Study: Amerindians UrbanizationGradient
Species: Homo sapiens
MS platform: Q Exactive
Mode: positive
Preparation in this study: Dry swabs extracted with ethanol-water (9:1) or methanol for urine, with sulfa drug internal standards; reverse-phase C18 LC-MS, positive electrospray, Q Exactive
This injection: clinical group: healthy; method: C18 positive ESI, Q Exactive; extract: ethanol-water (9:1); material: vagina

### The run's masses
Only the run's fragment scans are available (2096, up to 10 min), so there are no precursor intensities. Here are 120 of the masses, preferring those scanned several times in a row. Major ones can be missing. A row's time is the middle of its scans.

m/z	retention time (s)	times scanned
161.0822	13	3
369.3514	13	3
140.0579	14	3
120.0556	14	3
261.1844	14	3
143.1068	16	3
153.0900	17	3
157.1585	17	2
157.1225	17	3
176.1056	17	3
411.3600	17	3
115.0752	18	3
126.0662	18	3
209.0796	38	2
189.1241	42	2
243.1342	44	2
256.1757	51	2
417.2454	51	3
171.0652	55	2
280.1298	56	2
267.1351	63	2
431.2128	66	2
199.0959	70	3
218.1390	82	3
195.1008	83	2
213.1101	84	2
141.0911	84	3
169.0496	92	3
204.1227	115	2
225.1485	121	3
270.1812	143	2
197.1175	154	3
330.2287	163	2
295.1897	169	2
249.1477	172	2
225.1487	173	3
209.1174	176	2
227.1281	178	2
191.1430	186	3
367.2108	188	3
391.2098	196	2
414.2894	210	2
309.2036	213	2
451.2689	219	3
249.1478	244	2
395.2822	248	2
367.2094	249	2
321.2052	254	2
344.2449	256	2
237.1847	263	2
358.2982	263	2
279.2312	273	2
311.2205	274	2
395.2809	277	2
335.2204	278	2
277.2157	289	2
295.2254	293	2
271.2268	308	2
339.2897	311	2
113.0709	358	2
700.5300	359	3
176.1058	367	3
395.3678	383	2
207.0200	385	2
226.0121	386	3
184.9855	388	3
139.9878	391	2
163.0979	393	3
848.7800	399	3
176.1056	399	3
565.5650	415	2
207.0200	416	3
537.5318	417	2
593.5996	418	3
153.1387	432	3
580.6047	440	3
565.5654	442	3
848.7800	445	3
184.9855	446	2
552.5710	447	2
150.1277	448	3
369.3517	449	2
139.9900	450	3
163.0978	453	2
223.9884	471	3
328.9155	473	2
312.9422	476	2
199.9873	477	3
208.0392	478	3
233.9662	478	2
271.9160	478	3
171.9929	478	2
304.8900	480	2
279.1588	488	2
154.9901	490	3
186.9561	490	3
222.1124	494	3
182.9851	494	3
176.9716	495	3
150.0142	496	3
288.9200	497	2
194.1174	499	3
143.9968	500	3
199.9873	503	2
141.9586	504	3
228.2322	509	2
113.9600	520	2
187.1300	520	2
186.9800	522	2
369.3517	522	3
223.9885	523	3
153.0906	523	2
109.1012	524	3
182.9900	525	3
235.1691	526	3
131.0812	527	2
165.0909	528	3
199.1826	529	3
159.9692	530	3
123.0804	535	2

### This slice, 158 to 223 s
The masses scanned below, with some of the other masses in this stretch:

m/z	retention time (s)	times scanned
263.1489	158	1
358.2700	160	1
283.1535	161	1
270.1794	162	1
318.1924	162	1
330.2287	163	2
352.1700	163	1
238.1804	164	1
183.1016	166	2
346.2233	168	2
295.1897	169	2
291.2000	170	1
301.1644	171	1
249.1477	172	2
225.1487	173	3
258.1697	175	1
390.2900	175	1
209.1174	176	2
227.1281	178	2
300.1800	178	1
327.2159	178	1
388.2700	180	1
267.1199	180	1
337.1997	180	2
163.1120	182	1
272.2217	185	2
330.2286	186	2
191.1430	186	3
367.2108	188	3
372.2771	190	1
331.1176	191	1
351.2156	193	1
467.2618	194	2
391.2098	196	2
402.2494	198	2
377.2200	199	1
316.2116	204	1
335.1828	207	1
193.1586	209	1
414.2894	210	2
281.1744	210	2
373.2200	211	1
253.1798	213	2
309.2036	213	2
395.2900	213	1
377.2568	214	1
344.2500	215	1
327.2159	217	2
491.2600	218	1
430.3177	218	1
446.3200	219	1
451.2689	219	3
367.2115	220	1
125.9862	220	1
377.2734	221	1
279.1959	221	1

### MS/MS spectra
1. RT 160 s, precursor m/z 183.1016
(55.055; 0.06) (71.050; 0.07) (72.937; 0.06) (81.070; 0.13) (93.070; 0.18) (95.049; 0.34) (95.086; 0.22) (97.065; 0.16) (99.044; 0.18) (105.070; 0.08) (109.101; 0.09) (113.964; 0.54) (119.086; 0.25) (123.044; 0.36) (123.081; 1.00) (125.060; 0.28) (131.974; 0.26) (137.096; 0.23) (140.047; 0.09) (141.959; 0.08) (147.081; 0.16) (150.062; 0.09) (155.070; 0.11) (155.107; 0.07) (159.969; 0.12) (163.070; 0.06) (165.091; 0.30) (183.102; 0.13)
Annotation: C10H15O3+; most likely C10H14O3 as [M+H]+. No structure assigned. Confidence 0.78.
Annotated peaks:
- 183.102 C10H15O3+ (precursor)
- 165.091 C10H13O2+ loss of H2O
- 155.107 C9H15O2+ loss of CO
- 155.070 C8H11O3+ loss of C2H4
- 147.081 C10H11O+ loss of 2 H2O
- 137.096 C9H13O+ loss of CH2O2
- 125.060 C7H9O2+ loss of C3H6O
- 123.044 C7H7O2+ loss of C3H8O
- 119.086 C9H11+ loss of CH2O2 + H2O
- 109.101 C8H13+ loss of C2H2O3
- 105.070 C8H9+ loss of C2H6O3
- 99.044 C5H7O2+ loss of C5H8O
- 97.065 C6H9O+ loss of C4H6O2
- 95.086 C7H11+ loss of C3H4O3
- 95.049 C6H7O+ loss of C4H8O2
- 93.070 C7H9+ loss of C3H6O3
- 81.070 C6H9+ loss of C4H6O3
- 71.050 C4H7O+ loss of C6H8O2
- 55.055 C4H7+ loss of C6H8O3

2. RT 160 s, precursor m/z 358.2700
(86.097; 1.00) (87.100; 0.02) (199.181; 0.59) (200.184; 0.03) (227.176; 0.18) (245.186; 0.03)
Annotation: C18H36N3O4+; most likely C18H35N3O4 as [M+H]+. No structure assigned. Confidence 0.99.
Annotated peaks:
- 227.176 C12H23N2O2+ loss of C6H13NO2
- 199.181 C11H23N2O+ loss of C7H13NO3
- 86.097 C5H12N+
Ranked candidates for C18H35N3O4 [M+H]+:
- Leu-leu-leu, CC(C)CC(N)C(=O)NC(CC(C)C)C(=O)NC(CC(C)C)C(=O)O 0.15
- Ile-Ile-Ile, CCC(C)C(N)C(=O)NC(C(=O)NC(C(=O)O)C(C)CC)C(C)CC 0.04
- other 0.81

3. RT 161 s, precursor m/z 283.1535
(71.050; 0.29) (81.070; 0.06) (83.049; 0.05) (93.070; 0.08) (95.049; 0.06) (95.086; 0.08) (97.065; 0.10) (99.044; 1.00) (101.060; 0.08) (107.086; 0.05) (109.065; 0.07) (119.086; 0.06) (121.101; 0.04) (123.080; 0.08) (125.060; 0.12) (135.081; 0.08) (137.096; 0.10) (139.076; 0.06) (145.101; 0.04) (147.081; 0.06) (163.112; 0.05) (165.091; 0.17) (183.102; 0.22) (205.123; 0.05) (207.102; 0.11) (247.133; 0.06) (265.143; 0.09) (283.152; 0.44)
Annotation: Composition C15H23O5+; not identified further. Confidence 0.99.
Annotated peaks:
- 283.152 C15H23O5+ (precursor)
- 265.143 C15H21O4+ loss of H2O
- 247.133 C15H19O3+ loss of 2 H2O
- 207.102 C12H15O3+ loss of C3H8O2
- 205.123 C13H17O2+ loss of C2H6O3
- 183.102 C10H15O3+ loss of C5H8O2
- 165.091 C10H13O2+ loss of C5H10O3
- 163.112 C11H15O+ loss of C4H8O4
- 147.081 C10H11O+ loss of C5H12O4
- 145.101 C11H13+ loss of C4H10O5
- 139.076 C8H11O2+ loss of C7H12O3
- 137.096 C9H13O+ loss of C6H10O4
- 135.081 C9H11O+ loss of C6H12O4
- 125.060 C7H9O2+ loss of C8H14O3
- 119.086 C9H11+ loss of C6H12O5
- 109.065 C7H9O+ loss of C8H14O4
- 107.086 C8H11+ loss of C7H12O5
- 101.060 C5H9O2+ loss of C10H14O3
- 99.044 C5H7O2+ loss of C10H16O3
- 97.065 C6H9O+ loss of C9H14O4
- 95.086 C7H11+ loss of C8H12O5
- 95.049 C6H7O+ loss of C9H16O4
- 93.070 C7H9+ loss of C8H14O5
- 83.049 C5H7O+
- 81.070 C6H9+
- 71.050 C4H7O+

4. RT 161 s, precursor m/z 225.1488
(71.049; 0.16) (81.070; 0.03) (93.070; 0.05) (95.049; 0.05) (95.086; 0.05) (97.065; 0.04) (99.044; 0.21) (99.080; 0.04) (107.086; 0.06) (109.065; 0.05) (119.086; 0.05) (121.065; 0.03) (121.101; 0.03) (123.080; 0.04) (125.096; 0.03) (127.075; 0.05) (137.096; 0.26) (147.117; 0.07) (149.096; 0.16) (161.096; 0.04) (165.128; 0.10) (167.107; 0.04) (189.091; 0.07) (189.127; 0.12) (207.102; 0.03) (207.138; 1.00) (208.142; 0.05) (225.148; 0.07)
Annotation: Composition C13H21O3+; not identified further. Confidence 1.00.
Annotated peaks:
- 225.148 C13H21O3+ (precursor)
- 207.138 C13H19O2+ loss of H2O
- 189.127 C13H17O+ loss of 2 H2O
- 165.128 C11H17O+ loss of C2H4O2
- 149.096 C10H13O+ loss of C3H8O2
- 147.117 C11H15+ loss of C2H6O3
- 137.096 C9H13O+ loss of C4H8O2
- 127.075 C7H11O2+ loss of C6H10O
- 119.086 C9H11+ loss of C4H10O3
- 109.065 C7H9O+ loss of C6H12O2
- 107.086 C8H11+ loss of C5H10O3
- 99.044 C5H7O2+ loss of C8H14O
- 95.086 C7H11+ loss of C6H10O3
- 95.049 C6H7O+ loss of C7H14O2
- 93.070 C7H9+ loss of C6H12O3
- 71.049 C4H7O+ loss of C9H14O2

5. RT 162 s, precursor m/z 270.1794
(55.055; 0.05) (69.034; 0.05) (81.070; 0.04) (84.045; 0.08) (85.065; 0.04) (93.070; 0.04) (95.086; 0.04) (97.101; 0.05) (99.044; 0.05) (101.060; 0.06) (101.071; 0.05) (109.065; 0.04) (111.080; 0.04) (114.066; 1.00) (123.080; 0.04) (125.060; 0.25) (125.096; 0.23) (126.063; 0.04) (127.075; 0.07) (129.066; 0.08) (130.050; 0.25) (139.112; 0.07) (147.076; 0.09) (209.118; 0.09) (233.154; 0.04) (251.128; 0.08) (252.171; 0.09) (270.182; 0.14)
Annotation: C13H24N3O3+; most likely C13H23N3O3 as [M+H]+. No structure assigned. Confidence 0.72.
Annotated peaks:
- 270.182 C13H24N3O3+ (precursor)
- 252.171 C13H22N3O2+ loss of H2O
- 209.118 C12H17O3+ loss of CH7N3
- 147.076 C5H11N2O3+ loss of C8H13N
- 139.112 C9H15O+ loss of C4H9N3O2
- 130.050 C5H8NO3+ loss of C8H16N2
- 129.066 C5H9N2O2+ loss of C8H15NO
- 127.075 C7H11O2+ loss of C6H13N3O
- 125.060 C7H9O2+ loss of C6H15N3O
- 114.066 C4H8N3O+ loss of C9H16O2
- 101.071 C4H9N2O+ loss of C9H15NO2
- 101.060 C5H9O2+ loss of C8H15N3O
- 99.044 C5H7O2+ loss of C8H17N3O
- 97.101 C7H13+ loss of C6H11N3O3
- 93.070 C7H9+ loss of C6H15N3O3
- 84.045 C4H6NO+ loss of C9H18N2O2
- 81.070 C6H9+ loss of C7H15N3O3
- 69.034 C4H5O+
- 55.055 C4H7+

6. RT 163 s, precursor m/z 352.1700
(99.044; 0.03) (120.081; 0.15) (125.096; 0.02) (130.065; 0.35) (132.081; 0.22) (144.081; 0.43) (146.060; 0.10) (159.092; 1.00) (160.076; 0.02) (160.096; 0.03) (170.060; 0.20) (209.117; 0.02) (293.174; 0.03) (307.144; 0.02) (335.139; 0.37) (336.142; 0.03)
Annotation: By mass alone: 159.092 C10H11N2+, 144.081 C10H10N+, 132.081 C9H10N+, 130.065 C9H8N+, 120.081 C8H10N+. Commonly read as 159.092 (tryptophan immonium), 130.065 (indole methylene), though other structures fit.

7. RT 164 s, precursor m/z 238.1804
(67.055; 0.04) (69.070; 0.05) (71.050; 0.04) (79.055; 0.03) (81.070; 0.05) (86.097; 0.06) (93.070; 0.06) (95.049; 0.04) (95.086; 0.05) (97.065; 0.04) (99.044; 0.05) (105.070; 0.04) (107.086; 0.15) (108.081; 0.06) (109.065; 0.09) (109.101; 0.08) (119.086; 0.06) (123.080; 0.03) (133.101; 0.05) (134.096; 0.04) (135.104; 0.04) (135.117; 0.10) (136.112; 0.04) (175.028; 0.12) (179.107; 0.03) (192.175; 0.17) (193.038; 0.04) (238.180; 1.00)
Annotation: Tentative composition C14H24NO2+. Confidence 0.80.
Annotated peaks:
- 238.180 C14H24NO2+ (precursor)
- 192.175 C13H22N+ loss of CH2O2
- 179.107 C11H15O2+ loss of C3H9N
- 136.112 C9H14N+ loss of C5H10O2
- 135.117 C10H15+ loss of C4H9NO2
- 135.104 C9H13N+•
- 134.096 C9H12N+ loss of C5H12O2
- 119.086 C9H11+ loss of C5H13NO2
- 109.101 C8H13+ loss of C6H11NO2
- 109.065 C7H9O+ loss of C7H15NO
- 108.081 C7H10N+ loss of C7H14O2
- 107.086 C8H11+ loss of C6H13NO2
- 105.070 C8H9+ loss of C6H15NO2
- 99.044 C5H7O2+ loss of C9H17N
- 97.065 C6H9O+ loss of C8H15NO
- 95.086 C7H11+ loss of C7H13NO2
- 95.049 C6H7O+ loss of C8H17NO
- 93.070 C7H9+ loss of C7H15NO2
- 86.097 C5H12N+ loss of C9H12O2
- 81.070 C6H9+ loss of C8H15NO2
- 79.055 C6H7+ loss of C8H17NO2
- 71.050 C4H7O+ loss of C10H17NO
- 69.070 C5H9+ loss of C9H15NO2
- 67.055 C5H7+ loss of C9H17NO2

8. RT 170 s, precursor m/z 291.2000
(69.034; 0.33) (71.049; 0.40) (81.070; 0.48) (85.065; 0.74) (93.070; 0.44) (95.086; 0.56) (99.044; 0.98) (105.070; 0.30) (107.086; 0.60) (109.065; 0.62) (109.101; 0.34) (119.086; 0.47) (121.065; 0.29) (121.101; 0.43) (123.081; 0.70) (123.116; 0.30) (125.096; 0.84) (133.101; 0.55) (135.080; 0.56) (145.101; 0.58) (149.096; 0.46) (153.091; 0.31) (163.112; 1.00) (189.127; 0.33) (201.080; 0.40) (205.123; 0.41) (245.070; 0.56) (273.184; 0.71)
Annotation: By mass alone: 81.070 C6H9+, 71.049 C4H7O+, 69.034 C4H5O+.

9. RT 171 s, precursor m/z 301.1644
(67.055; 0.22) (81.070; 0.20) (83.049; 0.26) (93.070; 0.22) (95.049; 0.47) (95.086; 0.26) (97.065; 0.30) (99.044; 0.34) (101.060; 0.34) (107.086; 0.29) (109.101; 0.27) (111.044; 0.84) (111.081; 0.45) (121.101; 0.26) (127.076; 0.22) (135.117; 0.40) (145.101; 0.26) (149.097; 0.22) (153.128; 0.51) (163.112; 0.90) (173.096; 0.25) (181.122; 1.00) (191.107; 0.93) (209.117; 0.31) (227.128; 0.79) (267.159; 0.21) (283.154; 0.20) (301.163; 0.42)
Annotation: Tentative composition C15H25O6+. Confidence 0.88.
Annotated peaks:
- 301.163 C15H25O6+ (precursor)
- 283.154 C15H23O5+ loss of H2O
- 227.128 C12H19O4+ loss of C3H6O2
- 209.117 C12H17O3+ loss of C3H8O3
- 191.107 C12H15O2+
- 181.122 C11H17O2+ loss of C4H8O4
- 173.096 C12H13O+
- 163.112 C11H15O+ loss of C4H10O5
- 153.128 C10H17O+ loss of C5H8O5
- 149.097 C10H13O+ loss of C5H12O5
- 145.101 C11H13+
- 135.117 C10H15+ loss of C5H10O6
- 127.076 C7H11O2+ loss of C8H14O4
- 111.081 C7H11O+ loss of C8H14O5
- 111.044 C6H7O2+ loss of C9H18O4
- 109.101 C8H13+ loss of C7H12O6
- 107.086 C8H11+ loss of C7H14O6
- 101.060 C5H9O2+
- 99.044 C5H7O2+
- 97.065 C6H9O+
- 95.086 C7H11+
- 95.049 C6H7O+
- 93.070 C7H9+
- 83.049 C5H7O+
- 81.070 C6H9+
- 67.055 C5H7+

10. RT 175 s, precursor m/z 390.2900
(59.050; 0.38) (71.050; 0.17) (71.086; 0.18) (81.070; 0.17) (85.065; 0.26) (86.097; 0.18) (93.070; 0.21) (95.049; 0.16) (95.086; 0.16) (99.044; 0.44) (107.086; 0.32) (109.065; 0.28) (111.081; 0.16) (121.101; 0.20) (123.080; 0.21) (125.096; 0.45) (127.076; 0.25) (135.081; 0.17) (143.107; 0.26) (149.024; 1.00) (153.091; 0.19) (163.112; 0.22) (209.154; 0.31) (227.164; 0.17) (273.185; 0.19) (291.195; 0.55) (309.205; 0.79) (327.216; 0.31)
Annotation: By mass alone: 107.086 C8H11+, 95.086 C7H11+, 93.070 C7H9+, 86.097 C5H12N+, 81.070 C6H9+, 71.086 C5H11+, 71.050 C4H7O+, 59.050 C3H7O+. Commonly read as 86.097 (leucine or isoleucine immonium), though other structures fit.

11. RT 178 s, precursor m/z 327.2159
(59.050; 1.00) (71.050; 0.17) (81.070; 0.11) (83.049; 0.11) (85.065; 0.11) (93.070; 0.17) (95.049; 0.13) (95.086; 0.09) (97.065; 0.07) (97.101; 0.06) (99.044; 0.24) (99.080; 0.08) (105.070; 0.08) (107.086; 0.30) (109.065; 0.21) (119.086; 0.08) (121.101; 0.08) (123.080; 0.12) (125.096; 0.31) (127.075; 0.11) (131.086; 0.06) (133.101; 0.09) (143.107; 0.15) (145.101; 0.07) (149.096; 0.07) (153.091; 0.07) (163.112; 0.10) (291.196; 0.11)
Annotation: C18H31O5+; most likely C18H30O5 as [M+H]+. No structure assigned. Confidence 0.85.
Annotated peaks:
- 291.196 C18H27O3+ loss of 2 H2O
- 163.112 C11H15O+ loss of C7H16O4
- 153.091 C9H13O2+ loss of C9H18O3
- 149.096 C10H13O+ loss of C8H18O4
- 145.101 C11H13+
- 143.107 C8H15O2+ loss of C10H16O3
- 131.086 C10H11+
- 127.075 C7H11O2+
- 119.086 C9H11+
- 109.065 C7H9O+
- 107.086 C8H11+
- 105.070 C8H9+
- 99.080 C6H11O+
- 99.044 C5H7O2+
- 97.101 C7H13+
- 97.065 C6H9O+
- 95.086 C7H11+
- 95.049 C6H7O+
- 93.070 C7H9+
- 85.065 C5H9O+
- 83.049 C5H7O+
- 81.070 C6H9+
- 71.050 C4H7O+
- 59.050 C3H7O+

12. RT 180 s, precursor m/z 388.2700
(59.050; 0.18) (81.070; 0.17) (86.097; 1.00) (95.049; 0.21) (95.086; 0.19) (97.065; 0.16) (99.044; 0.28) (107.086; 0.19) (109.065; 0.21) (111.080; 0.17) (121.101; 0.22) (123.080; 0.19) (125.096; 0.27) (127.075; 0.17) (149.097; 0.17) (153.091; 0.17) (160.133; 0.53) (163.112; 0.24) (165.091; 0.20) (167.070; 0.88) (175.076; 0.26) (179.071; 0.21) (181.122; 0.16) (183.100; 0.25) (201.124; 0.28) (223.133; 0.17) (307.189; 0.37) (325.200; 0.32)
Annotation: C20H38NO6+; most likely C20H37NO6 as [M+H]+. No structure assigned. This scan alone may not settle the call. Confidence 0.79.
Annotated peaks:
- 325.200 C18H29O5+
- 307.189 C18H27O4+
- 181.122 C11H17O2+
- 179.071 C10H11O3+
- 175.076 C11H11O2+
- 167.070 C9H11O3+
- 165.091 C10H13O2+
- 163.112 C11H15O+
- 160.133 C8H18NO2+
- 153.091 C9H13O2+
- 149.097 C10H13O+
- 127.075 C7H11O2+
- 111.080 C7H11O+
- 109.065 C7H9O+
- 107.086 C8H11+
- 99.044 C5H7O2+
- 97.065 C6H9O+
- 95.086 C7H11+
- 95.049 C6H7O+
- 86.097 C5H12N+
- 81.070 C6H9+
- 59.050 C3H7O+

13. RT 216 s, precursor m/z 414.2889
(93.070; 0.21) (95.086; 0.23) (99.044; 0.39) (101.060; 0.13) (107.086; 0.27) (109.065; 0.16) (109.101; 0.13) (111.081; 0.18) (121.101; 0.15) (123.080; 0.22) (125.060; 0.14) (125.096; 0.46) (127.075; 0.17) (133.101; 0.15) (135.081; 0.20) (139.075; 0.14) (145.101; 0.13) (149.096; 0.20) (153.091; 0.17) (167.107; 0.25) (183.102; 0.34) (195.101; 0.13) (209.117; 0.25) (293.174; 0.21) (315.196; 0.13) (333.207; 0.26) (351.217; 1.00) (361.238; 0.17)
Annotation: By mass alone: 145.101 C11H13+, 111.081 C7H11O+, 109.101 C8H13+, 107.086 C8H11+, 95.086 C7H11+, 93.070 C7H9+.

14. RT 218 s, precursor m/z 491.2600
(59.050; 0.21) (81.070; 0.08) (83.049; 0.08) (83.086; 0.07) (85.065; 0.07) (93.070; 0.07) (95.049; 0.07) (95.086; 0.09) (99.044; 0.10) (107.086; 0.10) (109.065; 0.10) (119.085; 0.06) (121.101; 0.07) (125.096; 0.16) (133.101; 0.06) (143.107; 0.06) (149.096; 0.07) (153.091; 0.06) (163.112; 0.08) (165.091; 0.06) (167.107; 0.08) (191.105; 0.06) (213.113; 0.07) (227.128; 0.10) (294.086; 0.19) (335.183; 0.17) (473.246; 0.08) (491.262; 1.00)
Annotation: C25H40NaO8+; most likely C25H40O8 as [M+Na]+. No structure assigned. This scan alone may not settle the call. Confidence 0.72.
Annotated peaks:
- 491.262 C25H40NaO8+ (precursor)
- 335.183 C17H28NaO5+ loss of C8H12O3
- 227.128 C12H19O4+
- 213.113 C11H17O4+
- 191.105 C10H16NaO2+
- 167.107 C10H15O2+
- 165.091 C10H13O2+
- 163.112 C11H15O+
- 153.091 C9H13O2+
- 149.096 C10H13O+
- 143.107 C8H15O2+
- 119.085 C9H11+
- 109.065 C7H9O+
- 107.086 C8H11+
- 99.044 C5H7O2+
- 95.086 C7H11+
- 95.049 C6H7O+
- 93.070 C7H9+
- 85.065 C5H9O+
- 83.086 C6H11+
- 83.049 C5H7O+
- 81.070 C6H9+
- 59.050 C3H7O+

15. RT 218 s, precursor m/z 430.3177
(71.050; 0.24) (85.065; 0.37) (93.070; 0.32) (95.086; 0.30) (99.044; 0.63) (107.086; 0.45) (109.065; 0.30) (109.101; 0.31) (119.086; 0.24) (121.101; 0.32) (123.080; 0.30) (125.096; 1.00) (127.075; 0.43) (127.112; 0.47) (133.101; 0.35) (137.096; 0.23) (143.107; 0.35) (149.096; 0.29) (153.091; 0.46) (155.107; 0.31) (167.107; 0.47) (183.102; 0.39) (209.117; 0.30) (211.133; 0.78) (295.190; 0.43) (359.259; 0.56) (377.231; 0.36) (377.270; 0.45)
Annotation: C23H44NO6+; most likely C23H40O6 as [M+NH4]+. No structure assigned. Confidence 0.81.
Annotated peaks:
- 377.270 C23H37O4+ loss of 2 H2O + NH3
- 359.259 C23H35O3+
- 211.133 C12H19O3+
- 209.117 C12H17O3+
- 183.102 C10H15O3+
- 167.107 C10H15O2+
- 155.107 C9H15O2+
- 153.091 C9H13O2+
- 149.096 C10H13O+
- 143.107 C8H15O2+
- 137.096 C9H13O+
- 127.112 C8H15O+
- 127.075 C7H11O2+
- 119.086 C9H11+
- 109.101 C8H13+
- 109.065 C7H9O+
- 107.086 C8H11+
- 99.044 C5H7O2+
- 95.086 C7H11+
- 93.070 C7H9+
- 85.065 C5H9O+
- 71.050 C4H7O+

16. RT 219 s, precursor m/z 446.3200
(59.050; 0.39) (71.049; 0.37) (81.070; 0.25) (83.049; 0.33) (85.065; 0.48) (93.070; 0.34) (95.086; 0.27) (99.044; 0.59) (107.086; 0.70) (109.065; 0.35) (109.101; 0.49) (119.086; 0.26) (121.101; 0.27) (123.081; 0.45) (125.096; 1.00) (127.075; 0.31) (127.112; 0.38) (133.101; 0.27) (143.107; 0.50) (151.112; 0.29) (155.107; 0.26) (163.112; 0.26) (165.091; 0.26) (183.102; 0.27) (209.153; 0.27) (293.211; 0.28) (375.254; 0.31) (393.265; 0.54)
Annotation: By mass alone: 119.086 C9H11+, 109.101 C8H13+, 107.086 C8H11+, 95.086 C7H11+, 93.070 C7H9+, 83.049 C5H7O+, 81.070 C6H9+, 71.049 C4H7O+, 59.050 C3H7O+.

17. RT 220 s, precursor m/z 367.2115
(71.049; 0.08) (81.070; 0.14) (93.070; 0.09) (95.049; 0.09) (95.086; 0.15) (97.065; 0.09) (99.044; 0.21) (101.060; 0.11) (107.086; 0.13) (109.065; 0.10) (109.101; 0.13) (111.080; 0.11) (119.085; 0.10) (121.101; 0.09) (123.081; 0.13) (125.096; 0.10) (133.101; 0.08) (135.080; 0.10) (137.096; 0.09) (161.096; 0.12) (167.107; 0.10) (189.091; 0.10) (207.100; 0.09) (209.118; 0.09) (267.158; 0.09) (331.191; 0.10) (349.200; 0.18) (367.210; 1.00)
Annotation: Composition C20H31O6+; not identified further. This scan alone may not settle the call. Confidence 0.96.
Annotated peaks:
- 367.210 C20H31O6+ (precursor)
- 349.200 C20H29O5+ loss of H2O
- 331.191 C20H27O4+ loss of 2 H2O
- 267.158 C15H23O4+ loss of C5H8O2
- 209.118 C12H17O3+ loss of C8H14O3
- 207.100 C12H15O3+ loss of C8H16O3
- 189.091 C12H13O2+ loss of C8H18O4
- 167.107 C10H15O2+
- 161.096 C11H13O+
- 137.096 C9H13O+
- 135.080 C9H11O+
- 119.085 C9H11+
- 111.080 C7H11O+
- 109.101 C8H13+
- 109.065 C7H9O+
- 107.086 C8H11+
- 101.060 C5H9O2+
- 99.044 C5H7O2+
- 97.065 C6H9O+
- 95.086 C7H11+
- 95.049 C6H7O+
- 93.070 C7H9+
- 81.070 C6H9+
- 71.049 C4H7O+

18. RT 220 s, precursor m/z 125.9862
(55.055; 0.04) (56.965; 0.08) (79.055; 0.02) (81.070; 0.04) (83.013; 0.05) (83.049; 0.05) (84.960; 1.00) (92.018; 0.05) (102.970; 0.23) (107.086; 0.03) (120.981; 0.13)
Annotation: Reads as calcium adduct ion (CaC3H4NO2+). Confidence 0.65.

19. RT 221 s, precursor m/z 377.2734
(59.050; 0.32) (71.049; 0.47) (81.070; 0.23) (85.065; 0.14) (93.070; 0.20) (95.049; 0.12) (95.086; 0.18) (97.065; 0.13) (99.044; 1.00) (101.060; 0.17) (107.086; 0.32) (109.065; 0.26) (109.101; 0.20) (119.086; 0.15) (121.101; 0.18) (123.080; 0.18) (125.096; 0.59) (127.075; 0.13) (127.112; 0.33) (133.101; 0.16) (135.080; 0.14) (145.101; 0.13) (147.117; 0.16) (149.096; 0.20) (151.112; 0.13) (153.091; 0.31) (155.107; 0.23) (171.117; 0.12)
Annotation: Ranked ion formulas (unconfirmed): C20H41O4S+, score 0.38. By mass alone: 171.117 C13H15+, 147.117 C11H15+, 145.101 C11H13+, 119.086 C9H11+, 109.101 C8H13+, 107.086 C8H11+, 95.086 C7H11+, 93.070 C7H9+, 81.070 C6H9+, 71.049 C4H7O+, 59.050 C3H7O+.

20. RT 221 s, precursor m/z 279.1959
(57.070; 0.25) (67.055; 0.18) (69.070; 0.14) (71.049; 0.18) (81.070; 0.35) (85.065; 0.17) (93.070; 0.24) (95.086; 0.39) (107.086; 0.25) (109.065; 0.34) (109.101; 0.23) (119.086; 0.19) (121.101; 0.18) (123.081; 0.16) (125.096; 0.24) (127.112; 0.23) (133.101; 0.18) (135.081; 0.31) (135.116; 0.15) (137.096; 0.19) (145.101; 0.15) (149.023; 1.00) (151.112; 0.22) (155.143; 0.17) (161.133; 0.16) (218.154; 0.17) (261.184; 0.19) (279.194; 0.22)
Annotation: Composition C17H27O3+; not identified further. Confidence 1.00.
Annotated peaks:
- 279.194 C17H27O3+ (precursor)
- 261.184 C17H25O2+ loss of H2O
- 161.133 C12H17+ loss of C5H10O3
- 155.143 C10H19O+ loss of C7H8O2
- 151.112 C10H15O+ loss of C7H12O2
- 145.101 C11H13+ loss of C6H14O3
- 137.096 C9H13O+ loss of C8H14O2
- 135.116 C10H15+ loss of C7H12O3
- 135.081 C9H11O+ loss of C8H16O2
- 127.112 C8H15O+ loss of C9H12O2
- 119.086 C9H11+ loss of C8H16O3
- 109.101 C8H13+ loss of C9H14O3
- 109.065 C7H9O+ loss of C10H18O2
- 107.086 C8H11+ loss of C9H16O3
- 95.086 C7H11+ loss of C10H16O3
- 93.070 C7H9+ loss of C10H18O3
- 85.065 C5H9O+ loss of C12H18O2
- 81.070 C6H9+ loss of C11H18O3
- 71.049 C4H7O+
- 69.070 C5H9+
- 67.055 C5H7+
- 57.070 C4H9+

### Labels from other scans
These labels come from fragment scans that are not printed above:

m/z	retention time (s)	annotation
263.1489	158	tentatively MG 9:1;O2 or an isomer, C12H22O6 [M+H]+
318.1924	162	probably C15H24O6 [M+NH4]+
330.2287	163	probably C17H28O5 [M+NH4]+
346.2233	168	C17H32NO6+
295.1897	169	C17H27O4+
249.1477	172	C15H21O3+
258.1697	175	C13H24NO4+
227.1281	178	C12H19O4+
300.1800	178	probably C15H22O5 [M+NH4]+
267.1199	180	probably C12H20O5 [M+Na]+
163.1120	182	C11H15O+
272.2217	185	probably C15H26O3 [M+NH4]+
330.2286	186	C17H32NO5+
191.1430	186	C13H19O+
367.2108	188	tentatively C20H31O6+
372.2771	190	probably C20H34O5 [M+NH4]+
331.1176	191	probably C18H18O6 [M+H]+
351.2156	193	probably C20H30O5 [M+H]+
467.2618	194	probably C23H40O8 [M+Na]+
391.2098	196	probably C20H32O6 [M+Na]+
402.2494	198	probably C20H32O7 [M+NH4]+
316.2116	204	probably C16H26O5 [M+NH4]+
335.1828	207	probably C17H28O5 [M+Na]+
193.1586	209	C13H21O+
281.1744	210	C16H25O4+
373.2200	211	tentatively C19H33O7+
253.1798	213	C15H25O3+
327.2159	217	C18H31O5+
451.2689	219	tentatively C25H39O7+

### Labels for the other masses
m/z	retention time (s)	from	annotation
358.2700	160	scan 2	probably C18H35N3O4 [M+H]+
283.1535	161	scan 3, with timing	probably [M+H-H2O]+ of the molecule that gives 318.1924 (C15H24O6)
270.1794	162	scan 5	probably C13H23N3O3 [M+H]+
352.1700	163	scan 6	unknown
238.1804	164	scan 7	tentatively C14H24NO2+
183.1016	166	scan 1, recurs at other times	probably C10H14O3 [M+H]+ (perhaps background, or a peak's tail)
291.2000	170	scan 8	unknown
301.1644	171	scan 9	tentatively C15H25O6+
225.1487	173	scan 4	C13H21O3+
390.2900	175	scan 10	unknown
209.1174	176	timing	probably [M+H-2H2O]+ of the molecule that gives 267.1199 (C12H20O5)
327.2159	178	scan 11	probably C18H30O5 [M+H]+
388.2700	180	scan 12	probably C20H37NO6 [M+H]+
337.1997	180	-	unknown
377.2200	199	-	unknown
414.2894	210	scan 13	unknown
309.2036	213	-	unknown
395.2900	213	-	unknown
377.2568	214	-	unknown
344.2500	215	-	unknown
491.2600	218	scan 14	probably C25H40O8 [M+Na]+
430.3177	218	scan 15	probably C23H40O6 [M+NH4]+
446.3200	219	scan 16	unknown
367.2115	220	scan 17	probably C20H31O6+
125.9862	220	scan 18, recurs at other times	probably a calcium adduct ion (perhaps background, or a peak's tail)
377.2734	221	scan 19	unknown
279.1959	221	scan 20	C17H27O3+

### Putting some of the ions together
- At 162 s, 2 masses probably come from one molecule, C15H24O6: 318.1924 [M+NH4]+ and 283.1535 [M+H-H2O]+.
- At 180 s, 2 masses probably come from one molecule, C12H20O5: 267.1199 [M+Na]+ and 209.1174 [M+H-2H2O]+.